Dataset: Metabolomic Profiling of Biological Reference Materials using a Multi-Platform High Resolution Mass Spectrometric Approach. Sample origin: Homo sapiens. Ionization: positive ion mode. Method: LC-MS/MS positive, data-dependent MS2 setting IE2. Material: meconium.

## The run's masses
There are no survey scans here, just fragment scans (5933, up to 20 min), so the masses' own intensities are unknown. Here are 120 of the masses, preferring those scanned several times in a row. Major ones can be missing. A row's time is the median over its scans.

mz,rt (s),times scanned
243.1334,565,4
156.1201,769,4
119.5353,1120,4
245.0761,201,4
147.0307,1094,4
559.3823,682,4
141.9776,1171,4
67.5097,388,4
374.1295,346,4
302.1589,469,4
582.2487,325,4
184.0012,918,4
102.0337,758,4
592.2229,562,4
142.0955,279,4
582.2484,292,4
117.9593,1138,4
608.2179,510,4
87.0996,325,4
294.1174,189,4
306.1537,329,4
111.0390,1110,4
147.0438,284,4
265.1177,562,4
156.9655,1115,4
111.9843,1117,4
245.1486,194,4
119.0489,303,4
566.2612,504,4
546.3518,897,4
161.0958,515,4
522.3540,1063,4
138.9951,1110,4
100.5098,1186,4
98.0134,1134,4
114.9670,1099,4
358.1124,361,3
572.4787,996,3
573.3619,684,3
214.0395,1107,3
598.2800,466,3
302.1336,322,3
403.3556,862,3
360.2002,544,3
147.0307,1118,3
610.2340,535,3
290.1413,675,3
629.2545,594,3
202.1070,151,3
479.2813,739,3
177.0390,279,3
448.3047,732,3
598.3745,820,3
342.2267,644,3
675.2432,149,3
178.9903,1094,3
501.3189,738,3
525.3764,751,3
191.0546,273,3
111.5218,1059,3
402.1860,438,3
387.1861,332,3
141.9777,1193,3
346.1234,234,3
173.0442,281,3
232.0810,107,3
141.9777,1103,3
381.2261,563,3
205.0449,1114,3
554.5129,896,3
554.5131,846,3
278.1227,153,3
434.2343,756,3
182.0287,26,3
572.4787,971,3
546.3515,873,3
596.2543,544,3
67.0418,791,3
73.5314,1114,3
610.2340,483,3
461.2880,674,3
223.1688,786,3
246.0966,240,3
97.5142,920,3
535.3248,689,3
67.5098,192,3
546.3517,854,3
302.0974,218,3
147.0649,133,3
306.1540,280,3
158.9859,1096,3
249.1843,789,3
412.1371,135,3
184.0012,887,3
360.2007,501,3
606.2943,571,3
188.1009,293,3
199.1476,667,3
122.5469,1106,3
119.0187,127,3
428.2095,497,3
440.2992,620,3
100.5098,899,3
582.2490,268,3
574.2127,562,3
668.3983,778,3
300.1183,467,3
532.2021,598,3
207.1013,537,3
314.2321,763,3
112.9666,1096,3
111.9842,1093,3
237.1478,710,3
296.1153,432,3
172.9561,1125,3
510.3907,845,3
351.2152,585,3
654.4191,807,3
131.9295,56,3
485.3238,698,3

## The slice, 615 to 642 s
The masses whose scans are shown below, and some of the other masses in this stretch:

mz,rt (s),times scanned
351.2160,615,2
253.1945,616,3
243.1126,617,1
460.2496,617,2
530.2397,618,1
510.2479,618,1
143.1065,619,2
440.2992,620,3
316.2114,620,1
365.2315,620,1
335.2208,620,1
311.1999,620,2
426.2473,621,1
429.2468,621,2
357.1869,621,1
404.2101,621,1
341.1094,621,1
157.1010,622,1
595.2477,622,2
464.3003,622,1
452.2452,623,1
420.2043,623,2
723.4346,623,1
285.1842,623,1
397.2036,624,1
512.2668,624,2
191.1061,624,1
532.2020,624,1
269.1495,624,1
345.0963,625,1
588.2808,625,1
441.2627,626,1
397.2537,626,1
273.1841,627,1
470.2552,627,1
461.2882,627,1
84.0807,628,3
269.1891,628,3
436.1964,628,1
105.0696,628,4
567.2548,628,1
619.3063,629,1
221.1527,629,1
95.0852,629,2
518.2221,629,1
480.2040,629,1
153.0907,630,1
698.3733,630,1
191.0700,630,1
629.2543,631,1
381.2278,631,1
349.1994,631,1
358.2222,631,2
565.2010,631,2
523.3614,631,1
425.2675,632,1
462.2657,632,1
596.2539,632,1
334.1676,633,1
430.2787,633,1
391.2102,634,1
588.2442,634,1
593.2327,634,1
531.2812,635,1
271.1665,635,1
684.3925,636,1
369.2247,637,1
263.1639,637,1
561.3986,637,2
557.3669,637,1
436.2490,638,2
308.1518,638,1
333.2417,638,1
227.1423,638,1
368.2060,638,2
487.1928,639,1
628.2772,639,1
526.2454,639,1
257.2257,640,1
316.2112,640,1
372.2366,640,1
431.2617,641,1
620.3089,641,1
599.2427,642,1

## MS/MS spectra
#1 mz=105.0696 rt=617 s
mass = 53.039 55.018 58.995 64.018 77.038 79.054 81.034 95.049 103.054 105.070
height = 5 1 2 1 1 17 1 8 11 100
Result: The ion is C8H9+. Possibly formed in the source. (p = 1.00).
Fragment ions:
53.039 C4H5+ (loss of C4H4)
77.038 C6H5+ (loss of C2H4)
79.054 C6H7+ (loss of C2H2)
105.070 C8H9+ precursor

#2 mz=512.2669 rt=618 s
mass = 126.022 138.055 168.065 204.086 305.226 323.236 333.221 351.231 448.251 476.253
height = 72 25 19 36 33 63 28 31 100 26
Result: The ion is C26H42NO7S+. (p = 0.99). Class: Steroids and steroid derivatives.
Fragment ions:
126.022 C2H8NO3S+
138.055 C7H8NO2+
168.065 C8H10NO3+
204.086 C8H14NO5+
305.226 C23H29+
323.236 C23H31O+
333.221 C24H29O+
351.231 C24H31O2+
448.251 C25H38NO4S+ (loss of CH2O2 + H2O)

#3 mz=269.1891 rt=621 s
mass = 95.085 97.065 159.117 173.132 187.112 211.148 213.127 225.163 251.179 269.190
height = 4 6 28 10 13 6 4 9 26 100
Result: The ion is C19H25O+. (p = 1.00). Class: Steroids and steroid derivatives.
Fragment ions:
95.085 C7H11+ (loss of C12H14O)
97.065 C6H9O+ (loss of C13H16)
159.117 C12H15+ (loss of C7H10O)
173.132 C13H17+ (loss of C6H8O)
187.112 C13H15O+ (loss of C6H10)
211.148 C16H19+ (loss of C3H6O)
213.127 C15H17O+ (loss of C4H8)
225.163 C17H21+ (loss of C2H4O)
251.179 C19H23+ (loss of H2O)
269.190 C19H25O+ precursor

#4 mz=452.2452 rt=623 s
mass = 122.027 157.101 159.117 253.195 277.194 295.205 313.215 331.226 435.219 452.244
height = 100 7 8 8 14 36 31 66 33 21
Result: Best ion formula, uncertain: C24H38NO5S+. (p = 0.76).
Fragment ions:
122.027 C3H8NO2S+
157.101 C12H13+
159.117 C12H15+
253.195 C19H25+ (loss of C5H13NO5S)
277.194 C21H25+
295.205 C21H27O+
313.215 C21H29O2+ (loss of C3H9NO3S)
331.226 C21H31O3+ (loss of C3H7NO2S)
435.219 C24H35O5S+ (loss of NH3)
452.244 C24H38NO5S+ precursor

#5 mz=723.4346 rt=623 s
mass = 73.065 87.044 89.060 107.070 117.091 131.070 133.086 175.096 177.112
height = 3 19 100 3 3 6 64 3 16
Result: [M+H]+ of C32H66O17: HO-PEG16-OH, OCCOCCOCCOCCOCCOCCOCCOCCOCCOCCOCCOCCOCCOCCOCCOCCO. (p = 0.95). Class: Organooxygen compounds.
Fragment ions:
87.044 C4H7O2+
89.060 C4H9O2+ (piece *CCOCCO)
131.070 C6H11O3+
133.086 C6H13O3+ (piece *CCOCCOCCO)
177.112 C8H17O4+ (piece *CCOCCOCCOCCO)
Chance of each structure for C32H66O17 [M+H]+:
HO-PEG16-OH, OCCOCCOCCOCCOCCOCCOCCOCCOCCOCCOCCOCCOCCOCCOCCOCCO (0.95)
something else (0.05)

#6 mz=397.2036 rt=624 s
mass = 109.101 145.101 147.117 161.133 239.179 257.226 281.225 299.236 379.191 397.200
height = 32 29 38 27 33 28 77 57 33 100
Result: Fragments with one fitting formula: 161.133 C12H17+, 147.117 C11H15+, 145.101 C11H13+, 109.101 C8H13+. Candidate ion formulas, none certain: C21H33O5S+, score 0.49; C22H29N4OS+, score 0.09.

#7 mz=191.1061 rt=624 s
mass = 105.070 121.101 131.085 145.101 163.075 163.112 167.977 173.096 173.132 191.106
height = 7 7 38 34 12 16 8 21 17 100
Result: Likely formula C12H14O2 ([M+H]+, ion C12H15O2+). (p = 0.73).
Fragment ions:
105.070 C8H9+ (loss of C4H6O2)
121.101 C9H13+ (loss of C3H2O2)
131.085 C10H11+ (loss of C2H4O2)
145.101 C11H13+ (loss of CH2O2)
163.075 C10H11O2+ (loss of C2H4)
163.112 C11H15O+ (loss of CO)
173.096 C12H13O+ (loss of H2O)
191.106 C12H15O2+ precursor
Chance of each structure for C12H14O2 [M+H]+:
Ligustilide, CCCC=C1OC(=O)C2=C1CCC=C2 (0.20)
something else (0.80)

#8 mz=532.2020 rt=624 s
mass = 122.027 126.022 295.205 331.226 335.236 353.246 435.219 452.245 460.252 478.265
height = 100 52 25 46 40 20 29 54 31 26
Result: Neutral losses: SO3 to 452.245.

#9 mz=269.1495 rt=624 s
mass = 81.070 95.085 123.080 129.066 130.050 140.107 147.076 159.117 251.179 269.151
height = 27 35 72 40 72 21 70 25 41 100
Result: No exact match. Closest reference: FA 10:1 amide of glutamine ([M+H]+ 299.1965), shifted by -30.0470 (-C2H6). 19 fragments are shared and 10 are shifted. Formula C13H20N2O4, [M+H]+. Treat the relationship as a lead only.
Fragment ions:
81.070 C6H9+ (loss of C7H12N2O4)
95.085 C7H11+ (loss of C6H10N2O4)
123.080 C8H11O+ (loss of C5H10N2O3)
129.066 C5H9N2O2+ (loss of C8H12O2)
130.050 C5H8NO3+ (loss of C8H13NO)
140.107 C8H14NO+ (loss of C5H7NO3)
147.076 C5H11N2O3+ (loss of C8H10O)
159.117 C12H15+ (loss of CH6N2O4)
269.151 C13H21N2O4+ precursor

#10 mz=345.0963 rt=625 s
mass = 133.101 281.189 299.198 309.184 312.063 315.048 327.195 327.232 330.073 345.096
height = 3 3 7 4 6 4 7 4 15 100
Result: Fragments with one fitting formula: 133.101 C10H13+.

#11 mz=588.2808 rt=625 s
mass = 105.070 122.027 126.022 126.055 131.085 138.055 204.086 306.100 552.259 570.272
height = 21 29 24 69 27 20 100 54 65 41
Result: Neutral losses: H2O to 570.272, 2 H2O to 552.259. Fragments with one fitting formula: 138.055 C7H8NO2+, 131.085 C10H11+, 126.055 C6H8NO2+, 105.070 C8H9+. Candidate ion formulas, none certain: C26H47NNaO10S+, score 0.38.

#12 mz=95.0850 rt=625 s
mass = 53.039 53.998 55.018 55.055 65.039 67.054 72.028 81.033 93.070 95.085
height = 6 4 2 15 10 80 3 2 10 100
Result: The ion is C7H11+. Possibly formed in the source. (p = 1.00).
Fragment ions:
53.039 C4H5+ (loss of C3H6)
55.055 C4H7+ (loss of C3H4)
65.039 C5H5+ (loss of C2H6)
67.054 C5H7+ (loss of C2H4)
95.085 C7H11+ precursor

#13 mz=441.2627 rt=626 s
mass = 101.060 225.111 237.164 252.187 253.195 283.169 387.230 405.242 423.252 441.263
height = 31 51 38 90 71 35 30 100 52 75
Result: The ion is C27H37O5+. (p = 0.96).
Fragment ions:
101.060 C5H9O2+
225.111 C12H17O4+
237.164 C18H21+
252.187 C19H24+•
253.195 C19H25+ (loss of C8H12O5)
283.169 C19H23O2+ (loss of C8H14O3)
405.242 C27H33O3+ (loss of 2 H2O)
423.252 C27H35O4+ (loss of H2O)
441.263 C27H37O5+ precursor

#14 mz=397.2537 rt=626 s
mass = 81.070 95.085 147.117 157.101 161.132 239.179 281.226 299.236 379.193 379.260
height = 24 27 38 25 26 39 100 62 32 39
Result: Fragments with one fitting formula: 161.132 C12H17+, 157.101 C12H13+, 147.117 C11H15+, 95.085 C7H11+, 81.070 C6H9+.

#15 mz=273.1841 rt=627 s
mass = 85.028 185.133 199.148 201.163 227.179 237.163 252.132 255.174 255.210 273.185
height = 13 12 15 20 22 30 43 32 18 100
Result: Neutral losses: H2O to 255.174, 2 H2O to 237.163, CH2O2 to 227.179. Fragments with one fitting formula: 85.028 C4H5O2+.

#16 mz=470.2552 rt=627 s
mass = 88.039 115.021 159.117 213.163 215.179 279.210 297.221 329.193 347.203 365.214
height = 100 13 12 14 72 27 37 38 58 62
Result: Best ion formula, uncertain: C24H40NO6S+. Another ion of the same compound would help confirm this. (p = 0.52).
Fragment ions:
88.039 C3H6NO2+
115.021 C5H7OS+
159.117 C12H15+
213.163 C16H21+
215.179 C16H23+
279.210 C21H27+
297.221 C21H29O+
329.193 C21H29OS+
347.203 C21H31O2S+ (loss of C3H9NO4)
365.214 C21H33O3S+ (loss of C3H7NO3)

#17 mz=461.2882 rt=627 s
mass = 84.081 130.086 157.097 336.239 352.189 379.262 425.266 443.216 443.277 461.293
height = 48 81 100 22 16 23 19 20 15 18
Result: Neutral losses: H2O to 443.277, 2 H2O to 425.266. Fragments with one fitting formula: 157.097 C7H13N2O2+, 130.086 C6H12NO2+, 84.081 C5H10N+. Possible markers: 84.081 (lysine or pipecolate immonium).

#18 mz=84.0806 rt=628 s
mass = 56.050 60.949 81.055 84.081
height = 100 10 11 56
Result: Likely formula C5H9N ([M+H]+, ion C5H10N+). (p = 0.98).
Fragment ions:
56.050 C3H6N+ (loss of C2H4)
84.081 C5H10N+ precursor
Chance of each structure for C5H9N [M+H]+:
Pentanenitrile, CCCCC#N (0.41)
2-Methylbutyronitrile, CCC(C)C#N (0.11)
1-methyl-1-azaspiro[2.2]pentane, CN1CC12CC2 (0.04)
something else (0.44)

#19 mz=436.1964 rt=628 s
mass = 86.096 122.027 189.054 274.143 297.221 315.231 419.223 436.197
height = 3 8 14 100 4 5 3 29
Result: Best ion formula, uncertain: C22H30NO8+. (p = 0.51).
Fragment ions:
189.054 C11H9O3+
274.143 C16H20NO3+ (loss of C6H10O5)
436.197 C22H30NO8+ precursor

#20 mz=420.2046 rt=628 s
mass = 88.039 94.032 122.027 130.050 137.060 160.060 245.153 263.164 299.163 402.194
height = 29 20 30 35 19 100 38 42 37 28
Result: Neutral losses: H2O to 402.194. Candidate ion formulas, none certain: C19H34NO7S+, score 0.60. Top candidate: [M+H]+ of C19H33NO7S. Under C19H34NO7S+: assigned ions: 402.194 C19H32NO6S+, 263.164 C16H23O3+, 245.153 C16H21O2+, 160.060 C6H10NO4+, 137.060 C8H9O2+, 130.050 C5H8NO3+, 122.027 C3H8NO2S+, 94.032 C2H8NOS+, 88.039 C3H6NO2+.

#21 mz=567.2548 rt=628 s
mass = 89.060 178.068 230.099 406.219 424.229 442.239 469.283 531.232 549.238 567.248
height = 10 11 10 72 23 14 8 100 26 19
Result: Best ion formula, uncertain: C30H40NaO9+.

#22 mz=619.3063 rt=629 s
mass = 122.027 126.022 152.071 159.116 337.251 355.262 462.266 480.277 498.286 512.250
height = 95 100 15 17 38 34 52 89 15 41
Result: Fragments with one fitting formula: 159.116 C12H15+, 152.071 C8H10NO2+.

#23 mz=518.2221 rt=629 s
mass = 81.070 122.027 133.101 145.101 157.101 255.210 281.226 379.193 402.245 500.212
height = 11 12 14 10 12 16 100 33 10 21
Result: Best ion formula, uncertain: C24H40NO7S2+. (p = 0.50).
Fragment ions:
81.070 C6H9+
122.027 C3H8NO2S+
133.101 C10H13+
145.101 C11H13+
157.101 C12H13+
255.210 C19H27+
281.226 C21H29+
379.193 C21H31O4S+ (loss of C3H9NO3S)
500.212 C24H38NO6S2+ (loss of H2O)

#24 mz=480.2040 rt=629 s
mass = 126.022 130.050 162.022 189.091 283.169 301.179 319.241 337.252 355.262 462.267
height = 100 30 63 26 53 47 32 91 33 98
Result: Likely formula C24H33NO7S ([M+H]+, ion C24H34NO7S+). (p = 0.76).
Fragment ions:
126.022 C2H8NO3S+
130.050 C5H8NO3+
162.022 C5H8NO3S+
189.091 C12H13O2+
283.169 C19H23O2+ (loss of C5H11NO5S)
301.179 C19H25O3+ (loss of C5H9NO4S)

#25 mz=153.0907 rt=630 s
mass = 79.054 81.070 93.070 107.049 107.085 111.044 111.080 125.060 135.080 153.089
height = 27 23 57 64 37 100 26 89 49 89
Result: Best ion formula, uncertain: C9H13O2+. (p = 0.78).
Fragment ions:
79.054 C6H7+ (loss of C3H6O2)
81.070 C6H9+ (loss of C3H4O2)
93.070 C7H9+ (loss of C2H4O2)
107.049 C7H7O+ (loss of C2H6O)
107.085 C8H11+ (loss of CH2O2)
111.044 C6H7O2+ (loss of C3H6)
111.080 C7H11O+ (loss of C2H2O)
125.060 C7H9O2+ (loss of C2H4)
135.080 C9H11O+ (loss of H2O)
153.089 C9H13O2+ precursor

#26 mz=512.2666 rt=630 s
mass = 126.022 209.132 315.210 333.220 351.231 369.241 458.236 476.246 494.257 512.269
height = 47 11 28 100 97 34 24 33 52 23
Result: The ion is C26H42NO7S+. (p = 1.00).
Fragment ions:
126.022 C2H8NO3S+
209.132 C16H17+
315.210 C24H27+
333.220 C24H29O+
351.231 C24H31O2+
369.241 C24H33O3+
458.236 C26H36NO4S+ (loss of 3 H2O)
476.246 C26H38NO5S+ (loss of 2 H2O)
494.257 C26H40NO6S+ (loss of H2O)
512.269 C26H42NO7S+ precursor

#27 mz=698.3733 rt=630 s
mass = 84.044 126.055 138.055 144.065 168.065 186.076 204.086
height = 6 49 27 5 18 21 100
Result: Best ion formula, uncertain: C35H56NO13+. (p = 0.58).
Fragment ions:
84.044 C4H6NO+
126.055 C6H8NO2+
138.055 C7H8NO2+
144.065 C6H10NO3+
168.065 C8H10NO3+
186.076 C8H12NO4+
204.086 C8H14NO5+

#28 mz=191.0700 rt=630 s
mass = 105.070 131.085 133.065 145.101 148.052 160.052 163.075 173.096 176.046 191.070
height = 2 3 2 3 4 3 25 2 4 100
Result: The ion is C11H11O3+. (p = 1.00).
Fragment ions:
105.070 C8H9+ (loss of C3H2O3)
133.065 C9H9O+ (loss of C2H2O2)
148.052 C9H8O2+•
160.052 C10H8O2+•
163.075 C10H11O2+ (loss of CO)
176.046 C10H8O3+•
191.070 C11H11O3+ precursor

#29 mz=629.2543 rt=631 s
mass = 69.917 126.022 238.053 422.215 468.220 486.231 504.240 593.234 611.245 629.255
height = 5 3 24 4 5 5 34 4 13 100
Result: Neutral losses: H2O to 611.245, 2 H2O to 593.234.

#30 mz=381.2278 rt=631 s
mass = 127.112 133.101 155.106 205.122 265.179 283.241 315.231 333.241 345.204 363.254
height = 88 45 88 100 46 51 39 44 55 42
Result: Fragments with one fitting formula: 155.106 C9H15O2+, 133.101 C10H13+, 127.112 C8H15O+. Candidate ion formulas, none certain: C21H33O6+, score 0.15.

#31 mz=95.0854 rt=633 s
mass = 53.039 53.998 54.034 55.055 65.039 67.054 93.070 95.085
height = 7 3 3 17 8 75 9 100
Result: The ion is C7H11+. (p = 1.00).
Fragment ions:
53.039 C4H5+ (loss of C3H6)
55.055 C4H7+ (loss of C3H4)
65.039 C5H5+ (loss of C2H6)
67.054 C5H7+ (loss of C2H4)
95.085 C7H11+ precursor

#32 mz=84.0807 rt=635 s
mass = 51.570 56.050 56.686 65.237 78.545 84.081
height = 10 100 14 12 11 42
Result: Likely formula C5H9N ([M+H]+, ion C5H10N+). A better scan would help confirm this. (p = 0.89).
Fragment ions:
56.050 C3H6N+ (loss of C2H4)
84.081 C5H10N+ precursor
Chance of each structure for C5H9N [M+H]+:
2-Methylbutyronitrile, CCC(C)C#N (0.23)
1-methyl-1-azaspiro[2.2]pentane, CN1CC12CC2 (0.03)
something else (0.74)

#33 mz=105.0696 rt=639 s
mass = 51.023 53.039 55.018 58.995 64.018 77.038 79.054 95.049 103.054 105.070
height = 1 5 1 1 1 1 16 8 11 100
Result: The ion is C8H9+. (p = 1.00).
Fragment ions:
51.023 C4H3+ (loss of C4H6)
53.039 C4H5+ (loss of C4H4)
77.038 C6H5+ (loss of C2H4)
79.054 C6H7+ (loss of C2H2)
105.070 C8H9+ precursor

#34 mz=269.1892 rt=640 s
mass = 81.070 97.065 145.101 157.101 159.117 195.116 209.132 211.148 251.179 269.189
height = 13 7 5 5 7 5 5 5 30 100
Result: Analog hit: Dehydroepiandrosterone | CC12CCC3C(CC=C4CC(O)CCC43C)C1CCC2=O | [M+H-H2O]+ | delta -2.0157 | -H2. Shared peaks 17, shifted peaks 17. Ion formula C19H25O+. The formula is firmer than the structure.
Fragment ions:
81.070 C6H9+ (loss of C13H16O)
97.065 C6H9O+ (loss of C13H16)
145.101 C11H13+ (loss of C8H12O)
157.101 C12H13+ (loss of C7H12O)
159.117 C12H15+ (loss of C7H10O)
195.116 C15H15+ (loss of C4H10O)
209.132 C16H17+ (loss of C3H8O)
211.148 C16H19+ (loss of C3H6O)
251.179 C19H23+ (loss of H2O)
269.189 C19H25O+ precursor

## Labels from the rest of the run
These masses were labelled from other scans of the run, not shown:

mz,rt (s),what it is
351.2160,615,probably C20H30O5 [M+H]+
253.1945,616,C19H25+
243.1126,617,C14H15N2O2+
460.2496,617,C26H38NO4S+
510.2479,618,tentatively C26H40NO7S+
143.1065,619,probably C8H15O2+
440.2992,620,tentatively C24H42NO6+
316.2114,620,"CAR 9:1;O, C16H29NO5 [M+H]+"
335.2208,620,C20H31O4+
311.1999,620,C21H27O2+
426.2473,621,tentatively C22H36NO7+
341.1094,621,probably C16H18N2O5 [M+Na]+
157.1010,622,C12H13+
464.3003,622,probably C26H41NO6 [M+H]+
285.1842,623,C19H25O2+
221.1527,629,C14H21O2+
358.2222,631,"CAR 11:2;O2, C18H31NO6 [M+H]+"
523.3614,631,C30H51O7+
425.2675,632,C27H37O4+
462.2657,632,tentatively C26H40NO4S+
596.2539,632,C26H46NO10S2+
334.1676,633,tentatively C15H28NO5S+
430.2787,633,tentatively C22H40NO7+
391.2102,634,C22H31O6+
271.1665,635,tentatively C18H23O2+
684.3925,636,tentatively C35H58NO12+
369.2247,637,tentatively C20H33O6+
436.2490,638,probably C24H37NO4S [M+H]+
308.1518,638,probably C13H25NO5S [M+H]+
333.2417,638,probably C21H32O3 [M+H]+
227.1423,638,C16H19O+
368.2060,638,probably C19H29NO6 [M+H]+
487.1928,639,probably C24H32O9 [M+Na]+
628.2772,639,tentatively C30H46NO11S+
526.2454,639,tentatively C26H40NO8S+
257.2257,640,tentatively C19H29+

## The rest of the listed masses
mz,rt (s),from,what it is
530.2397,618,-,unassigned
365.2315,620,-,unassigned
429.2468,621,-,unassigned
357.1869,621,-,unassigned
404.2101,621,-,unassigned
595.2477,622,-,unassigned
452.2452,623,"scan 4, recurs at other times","tentatively C24H38NO5S+ (perhaps background, or a peak's tail)"
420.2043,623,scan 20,unassigned
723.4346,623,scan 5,"HO-PEG16-OH, C32H66O17 [M+H]+, usually a lab contaminant"
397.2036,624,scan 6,unassigned
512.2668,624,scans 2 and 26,C26H42NO7S+
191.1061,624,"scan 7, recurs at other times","probably C12H14O2 [M+H]+ (perhaps background, or a peak's tail)"
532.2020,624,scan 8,unassigned
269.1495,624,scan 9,probably C13H20N2O4 [M+H]+
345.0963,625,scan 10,unassigned
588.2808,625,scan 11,unassigned
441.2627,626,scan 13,C27H37O5+
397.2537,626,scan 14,unassigned
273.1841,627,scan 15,unassigned
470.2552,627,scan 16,tentatively C24H40NO6S+
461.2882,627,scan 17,unassigned
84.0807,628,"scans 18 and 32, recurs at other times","probably C5H9N [M+H]+ (perhaps background, or a peak's tail)"
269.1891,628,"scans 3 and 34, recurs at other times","C19H25O+ (perhaps background, or a peak's tail)"
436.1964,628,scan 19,tentatively C22H30NO8+
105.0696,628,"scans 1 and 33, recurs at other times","C8H9+ (perhaps background, or a peak's tail)"
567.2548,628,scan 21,tentatively C30H40NaO9+
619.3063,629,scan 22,unassigned
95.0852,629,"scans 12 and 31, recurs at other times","C7H11+ (perhaps background, or a peak's tail)"
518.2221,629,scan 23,tentatively C24H40NO7S2+
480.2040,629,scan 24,probably C24H33NO7S [M+H]+
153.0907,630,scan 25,tentatively C9H13O2+
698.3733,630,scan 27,tentatively C35H56NO13+
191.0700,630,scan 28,C11H11O3+
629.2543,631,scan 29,unassigned
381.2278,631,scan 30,unassigned
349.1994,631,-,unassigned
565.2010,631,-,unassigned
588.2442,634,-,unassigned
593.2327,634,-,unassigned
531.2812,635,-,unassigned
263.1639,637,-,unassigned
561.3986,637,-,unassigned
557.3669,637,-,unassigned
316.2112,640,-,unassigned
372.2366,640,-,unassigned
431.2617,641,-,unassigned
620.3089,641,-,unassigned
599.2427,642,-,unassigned